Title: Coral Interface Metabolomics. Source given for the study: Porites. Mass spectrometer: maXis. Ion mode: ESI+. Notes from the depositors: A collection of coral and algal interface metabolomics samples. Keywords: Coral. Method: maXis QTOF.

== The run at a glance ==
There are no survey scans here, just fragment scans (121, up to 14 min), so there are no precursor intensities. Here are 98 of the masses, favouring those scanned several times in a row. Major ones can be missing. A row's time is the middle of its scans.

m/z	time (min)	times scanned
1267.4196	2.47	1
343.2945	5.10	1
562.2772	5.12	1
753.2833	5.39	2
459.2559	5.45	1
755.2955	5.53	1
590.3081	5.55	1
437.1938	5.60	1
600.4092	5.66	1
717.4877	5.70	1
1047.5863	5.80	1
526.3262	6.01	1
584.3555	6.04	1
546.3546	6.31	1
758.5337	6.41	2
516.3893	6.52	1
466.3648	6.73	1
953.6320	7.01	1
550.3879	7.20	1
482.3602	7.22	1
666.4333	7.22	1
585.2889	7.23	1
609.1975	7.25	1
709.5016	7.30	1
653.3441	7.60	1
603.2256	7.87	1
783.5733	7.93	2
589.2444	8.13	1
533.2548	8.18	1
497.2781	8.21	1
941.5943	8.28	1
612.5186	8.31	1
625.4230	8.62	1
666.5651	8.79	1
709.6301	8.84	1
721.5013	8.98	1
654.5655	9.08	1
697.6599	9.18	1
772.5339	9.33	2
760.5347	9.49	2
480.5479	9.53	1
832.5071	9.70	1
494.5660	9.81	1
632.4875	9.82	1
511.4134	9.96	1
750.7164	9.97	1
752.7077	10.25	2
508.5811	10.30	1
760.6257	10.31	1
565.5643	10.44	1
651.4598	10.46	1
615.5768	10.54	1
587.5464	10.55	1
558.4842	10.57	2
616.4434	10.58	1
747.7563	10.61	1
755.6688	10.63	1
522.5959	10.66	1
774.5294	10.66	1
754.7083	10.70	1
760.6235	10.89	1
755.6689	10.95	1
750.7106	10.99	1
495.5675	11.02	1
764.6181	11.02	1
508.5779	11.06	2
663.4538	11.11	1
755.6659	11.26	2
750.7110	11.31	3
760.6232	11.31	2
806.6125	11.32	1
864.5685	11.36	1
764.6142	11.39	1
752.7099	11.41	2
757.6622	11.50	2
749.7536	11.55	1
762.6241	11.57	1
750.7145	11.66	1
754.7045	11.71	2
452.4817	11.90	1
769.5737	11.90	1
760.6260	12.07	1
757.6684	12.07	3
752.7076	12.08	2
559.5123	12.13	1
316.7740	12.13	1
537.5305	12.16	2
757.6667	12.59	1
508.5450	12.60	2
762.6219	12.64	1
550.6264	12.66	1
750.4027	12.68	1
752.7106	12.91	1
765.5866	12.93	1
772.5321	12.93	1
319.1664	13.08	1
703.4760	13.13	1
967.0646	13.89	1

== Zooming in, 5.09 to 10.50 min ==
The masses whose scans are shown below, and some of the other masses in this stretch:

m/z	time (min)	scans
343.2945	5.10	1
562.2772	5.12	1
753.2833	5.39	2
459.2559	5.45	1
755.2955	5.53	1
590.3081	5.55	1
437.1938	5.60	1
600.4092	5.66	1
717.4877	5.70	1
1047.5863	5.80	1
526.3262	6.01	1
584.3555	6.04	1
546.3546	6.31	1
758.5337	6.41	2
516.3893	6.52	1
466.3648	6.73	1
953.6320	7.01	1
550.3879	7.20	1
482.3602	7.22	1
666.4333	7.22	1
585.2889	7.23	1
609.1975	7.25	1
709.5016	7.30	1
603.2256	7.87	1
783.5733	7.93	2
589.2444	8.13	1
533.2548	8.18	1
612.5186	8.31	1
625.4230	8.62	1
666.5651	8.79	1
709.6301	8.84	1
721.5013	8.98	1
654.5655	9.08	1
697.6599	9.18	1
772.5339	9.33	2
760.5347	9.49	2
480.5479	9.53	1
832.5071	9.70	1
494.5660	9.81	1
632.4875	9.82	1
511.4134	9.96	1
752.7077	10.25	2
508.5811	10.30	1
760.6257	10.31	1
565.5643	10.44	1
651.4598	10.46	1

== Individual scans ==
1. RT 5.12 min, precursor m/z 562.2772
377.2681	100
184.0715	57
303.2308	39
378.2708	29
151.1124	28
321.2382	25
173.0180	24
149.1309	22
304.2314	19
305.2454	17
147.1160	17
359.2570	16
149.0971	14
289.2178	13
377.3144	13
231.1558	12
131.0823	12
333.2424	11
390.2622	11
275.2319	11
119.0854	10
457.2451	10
Small ions: 151.1124 C10H15O+, 147.1160 C11H15+, 119.0854 C9H11+. No formula scored well. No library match.

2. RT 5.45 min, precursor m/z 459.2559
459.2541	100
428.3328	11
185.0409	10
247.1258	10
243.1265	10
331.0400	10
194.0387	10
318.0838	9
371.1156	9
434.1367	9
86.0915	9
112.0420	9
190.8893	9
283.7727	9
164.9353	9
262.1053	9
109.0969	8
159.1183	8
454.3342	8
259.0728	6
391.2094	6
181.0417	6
Best ion formula, uncertain: C21H40NaO9+. Another ion of the same compound would help confirm this.

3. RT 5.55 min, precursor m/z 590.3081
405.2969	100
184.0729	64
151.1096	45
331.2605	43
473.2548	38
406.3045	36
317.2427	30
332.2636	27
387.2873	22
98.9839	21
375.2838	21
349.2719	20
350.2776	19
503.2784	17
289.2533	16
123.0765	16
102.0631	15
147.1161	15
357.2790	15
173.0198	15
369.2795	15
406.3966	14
Small ions: 147.1161 C11H15+. No formula scored well. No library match.

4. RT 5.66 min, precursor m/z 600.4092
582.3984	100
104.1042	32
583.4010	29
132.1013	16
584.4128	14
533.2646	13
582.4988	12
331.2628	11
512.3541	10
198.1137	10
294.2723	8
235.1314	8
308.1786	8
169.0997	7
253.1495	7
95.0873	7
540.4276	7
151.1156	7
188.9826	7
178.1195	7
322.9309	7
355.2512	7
Best ion formula, uncertain: C32H58NO9+. (p = 0.60).
Peak formulas, by exact mass:
- 132.1013 = C6H14NO2+
- 331.2628 = C22H35O2+
- 582.3984 = C32H56NO8+ (H2O lost)

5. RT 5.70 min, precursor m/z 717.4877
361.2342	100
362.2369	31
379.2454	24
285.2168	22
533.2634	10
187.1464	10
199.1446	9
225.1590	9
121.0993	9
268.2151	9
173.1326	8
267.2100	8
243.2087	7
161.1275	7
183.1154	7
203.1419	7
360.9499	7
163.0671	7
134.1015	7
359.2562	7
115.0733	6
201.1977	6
Small ions: 173.1326 C13H17+. No formula scored well. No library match.

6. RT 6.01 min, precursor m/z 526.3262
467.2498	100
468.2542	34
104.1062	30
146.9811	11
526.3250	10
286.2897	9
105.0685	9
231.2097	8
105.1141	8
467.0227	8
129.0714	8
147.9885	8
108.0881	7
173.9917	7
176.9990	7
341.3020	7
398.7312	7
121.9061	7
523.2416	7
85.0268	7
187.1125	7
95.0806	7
Best ion formula, uncertain: C26H50NNaO6P+.

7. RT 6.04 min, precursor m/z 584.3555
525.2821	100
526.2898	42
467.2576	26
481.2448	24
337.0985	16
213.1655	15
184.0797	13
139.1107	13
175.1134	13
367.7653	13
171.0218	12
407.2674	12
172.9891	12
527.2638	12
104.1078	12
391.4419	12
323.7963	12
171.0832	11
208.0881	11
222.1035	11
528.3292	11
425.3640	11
Precursor loses C3H9N to 525.2821. Small ions: 104.1078 C5H14NO+. No formula scored well. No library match.

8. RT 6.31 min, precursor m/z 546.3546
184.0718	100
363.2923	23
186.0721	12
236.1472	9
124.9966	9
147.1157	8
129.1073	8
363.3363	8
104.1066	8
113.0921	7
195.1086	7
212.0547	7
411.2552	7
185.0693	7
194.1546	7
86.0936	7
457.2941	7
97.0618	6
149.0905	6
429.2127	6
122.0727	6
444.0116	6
The ion is C28H53NO7P+.

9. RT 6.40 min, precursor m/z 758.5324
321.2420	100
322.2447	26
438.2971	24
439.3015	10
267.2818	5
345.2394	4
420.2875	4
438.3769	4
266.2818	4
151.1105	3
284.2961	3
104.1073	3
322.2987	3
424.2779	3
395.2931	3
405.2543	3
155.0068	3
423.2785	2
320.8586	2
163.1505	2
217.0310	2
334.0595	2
Ion C41H77NO9P+, likely [M+H]+ of C41H76NO9P; structure open. (p = 0.71). Likely class: Glycerophospholipids. This scan alone may not settle the call.
Peak formulas, by exact mass:
- 321.2420 = C20H33O3+
- 438.2971 = C21H45NO6P+

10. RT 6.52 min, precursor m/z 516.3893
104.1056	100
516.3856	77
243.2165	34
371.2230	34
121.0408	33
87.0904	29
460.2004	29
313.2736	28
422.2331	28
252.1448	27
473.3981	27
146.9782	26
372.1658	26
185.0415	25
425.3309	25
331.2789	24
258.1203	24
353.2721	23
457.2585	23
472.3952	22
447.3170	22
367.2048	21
Best ion formula, uncertain: C28H54NO7+.

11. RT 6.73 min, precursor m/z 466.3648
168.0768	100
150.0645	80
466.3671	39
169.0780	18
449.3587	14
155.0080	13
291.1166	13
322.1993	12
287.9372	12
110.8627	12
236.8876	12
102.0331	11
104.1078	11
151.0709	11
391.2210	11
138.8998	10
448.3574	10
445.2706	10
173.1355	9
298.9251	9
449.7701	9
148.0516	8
Small ions: 104.1078 C5H14NO+, 102.0331 C7H4N+. No formula scored well. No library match.

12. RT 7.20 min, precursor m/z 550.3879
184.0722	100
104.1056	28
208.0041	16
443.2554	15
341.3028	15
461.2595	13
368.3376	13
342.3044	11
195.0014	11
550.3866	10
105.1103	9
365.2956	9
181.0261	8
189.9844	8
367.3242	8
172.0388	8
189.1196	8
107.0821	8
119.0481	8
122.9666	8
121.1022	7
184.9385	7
[M+H]+ of LPC 20:1, C28H56NO7P (rule-based lipid annotation). The chain is known only by its carbons and double bonds.
Peak formulas, by exact mass:
- 172.0388 = C10H6NO2+
- 181.0261 = C5H10O5P+
- 550.3866 = C28H57NO7P+ (precursor)

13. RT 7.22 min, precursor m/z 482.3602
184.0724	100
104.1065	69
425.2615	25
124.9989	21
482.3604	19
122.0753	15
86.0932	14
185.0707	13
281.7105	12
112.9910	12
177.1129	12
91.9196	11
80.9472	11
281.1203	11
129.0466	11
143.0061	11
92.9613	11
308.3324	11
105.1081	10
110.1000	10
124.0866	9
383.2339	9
Small ions: 124.0866 C6H10N3+, 104.1065 C5H14NO+. Commonly read as 104.1065 (choline), though other structures fit. No formula scored well. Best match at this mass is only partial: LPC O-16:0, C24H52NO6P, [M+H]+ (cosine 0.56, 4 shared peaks).

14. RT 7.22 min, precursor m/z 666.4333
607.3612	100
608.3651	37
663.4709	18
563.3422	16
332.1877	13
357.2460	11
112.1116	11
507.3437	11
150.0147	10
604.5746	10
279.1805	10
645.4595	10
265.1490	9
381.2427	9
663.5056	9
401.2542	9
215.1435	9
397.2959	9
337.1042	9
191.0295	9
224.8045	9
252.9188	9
Precursor loses C3H9N to 607.3612. Small ions: 112.1116 C7H14N+. No formula scored well. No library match.

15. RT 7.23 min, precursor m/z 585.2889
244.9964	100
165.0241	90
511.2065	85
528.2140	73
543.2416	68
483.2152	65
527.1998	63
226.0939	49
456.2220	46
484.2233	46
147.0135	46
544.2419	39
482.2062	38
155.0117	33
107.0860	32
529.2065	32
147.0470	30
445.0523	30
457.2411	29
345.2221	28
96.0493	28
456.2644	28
Precursor loses C3H6 to 543.2416. Small ions: 107.0860 C8H11+. No formula scored well. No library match.

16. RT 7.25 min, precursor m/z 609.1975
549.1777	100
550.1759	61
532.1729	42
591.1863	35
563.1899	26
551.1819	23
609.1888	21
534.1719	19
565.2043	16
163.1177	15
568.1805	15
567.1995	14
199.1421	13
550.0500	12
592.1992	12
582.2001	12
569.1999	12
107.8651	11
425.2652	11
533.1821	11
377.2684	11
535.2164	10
Precursor loses H2O to 591.1863, C2H4O2 to 549.1777. No formula scored well. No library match.

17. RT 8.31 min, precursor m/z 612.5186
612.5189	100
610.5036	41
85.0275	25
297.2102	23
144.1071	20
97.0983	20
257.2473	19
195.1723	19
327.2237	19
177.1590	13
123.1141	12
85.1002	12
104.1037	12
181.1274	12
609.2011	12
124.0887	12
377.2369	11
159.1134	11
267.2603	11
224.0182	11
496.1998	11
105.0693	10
Best ion formula, uncertain: C36H70NO6+.

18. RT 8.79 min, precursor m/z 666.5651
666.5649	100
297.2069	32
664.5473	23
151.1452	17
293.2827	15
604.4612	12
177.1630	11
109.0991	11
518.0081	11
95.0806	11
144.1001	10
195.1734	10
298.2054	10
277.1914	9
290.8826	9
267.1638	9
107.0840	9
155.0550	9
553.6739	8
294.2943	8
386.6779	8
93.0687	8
Best ion formula, uncertain: C40H76NO6+.

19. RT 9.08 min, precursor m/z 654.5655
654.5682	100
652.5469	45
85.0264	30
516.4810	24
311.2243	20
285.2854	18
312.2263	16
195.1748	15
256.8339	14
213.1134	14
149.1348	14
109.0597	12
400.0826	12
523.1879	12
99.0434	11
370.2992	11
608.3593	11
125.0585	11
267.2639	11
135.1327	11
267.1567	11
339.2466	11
Best ion formula, uncertain: C39H76NO6+. This scan alone may not settle the call.

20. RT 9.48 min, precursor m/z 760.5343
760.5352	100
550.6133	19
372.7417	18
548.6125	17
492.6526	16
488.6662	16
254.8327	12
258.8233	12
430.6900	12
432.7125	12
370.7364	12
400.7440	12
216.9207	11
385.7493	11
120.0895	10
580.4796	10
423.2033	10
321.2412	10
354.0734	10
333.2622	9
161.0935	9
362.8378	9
Best ion formula, uncertain: C42H75NNaO9+. Another ion of the same compound would help confirm this. Some main peaks are unassigned, so the spectrum may be mixed.

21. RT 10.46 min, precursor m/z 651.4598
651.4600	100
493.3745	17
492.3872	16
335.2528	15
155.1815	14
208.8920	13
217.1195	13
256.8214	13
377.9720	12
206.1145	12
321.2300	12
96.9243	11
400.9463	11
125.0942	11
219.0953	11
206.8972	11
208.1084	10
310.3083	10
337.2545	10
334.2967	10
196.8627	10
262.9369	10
Best ion formula, uncertain: C39H64NaO6+. Another ion of the same compound would help confirm this.

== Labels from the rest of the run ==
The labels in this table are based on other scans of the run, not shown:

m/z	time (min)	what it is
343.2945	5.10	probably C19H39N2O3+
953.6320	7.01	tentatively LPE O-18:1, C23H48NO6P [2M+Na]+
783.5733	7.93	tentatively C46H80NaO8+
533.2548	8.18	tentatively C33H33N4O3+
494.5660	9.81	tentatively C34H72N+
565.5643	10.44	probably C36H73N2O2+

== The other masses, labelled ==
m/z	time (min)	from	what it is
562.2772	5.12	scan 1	unlabelled
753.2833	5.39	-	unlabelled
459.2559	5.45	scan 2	tentatively C21H40NaO9+
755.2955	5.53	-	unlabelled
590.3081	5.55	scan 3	unlabelled
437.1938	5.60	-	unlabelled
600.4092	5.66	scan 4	tentatively C32H58NO9+
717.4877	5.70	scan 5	unlabelled
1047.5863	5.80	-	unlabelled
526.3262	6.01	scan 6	tentatively C26H50NNaO6P+
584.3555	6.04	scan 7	unlabelled
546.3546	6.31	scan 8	probably C28H53NO7P+
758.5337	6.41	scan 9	probably C41H76NO9P [M+H]+
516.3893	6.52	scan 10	tentatively C28H54NO7+
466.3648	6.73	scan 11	unlabelled
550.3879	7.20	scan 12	LPC 20:1, C28H56NO7P [M+H]+
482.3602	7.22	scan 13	unlabelled
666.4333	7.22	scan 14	unlabelled
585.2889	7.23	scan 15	unlabelled
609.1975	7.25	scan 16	unlabelled
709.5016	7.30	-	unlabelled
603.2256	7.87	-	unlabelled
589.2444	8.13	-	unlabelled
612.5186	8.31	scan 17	tentatively C36H70NO6+
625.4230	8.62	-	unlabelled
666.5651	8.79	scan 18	tentatively C40H76NO6+
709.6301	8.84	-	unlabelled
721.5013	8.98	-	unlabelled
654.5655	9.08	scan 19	tentatively C39H76NO6+
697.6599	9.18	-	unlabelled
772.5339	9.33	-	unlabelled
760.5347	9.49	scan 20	tentatively C42H75NNaO9+ (the spectrum may be mixed)
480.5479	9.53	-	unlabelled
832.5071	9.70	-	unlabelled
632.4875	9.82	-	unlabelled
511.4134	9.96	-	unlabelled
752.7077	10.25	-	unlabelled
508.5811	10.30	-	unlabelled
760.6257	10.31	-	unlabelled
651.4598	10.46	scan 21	tentatively C39H64NaO6+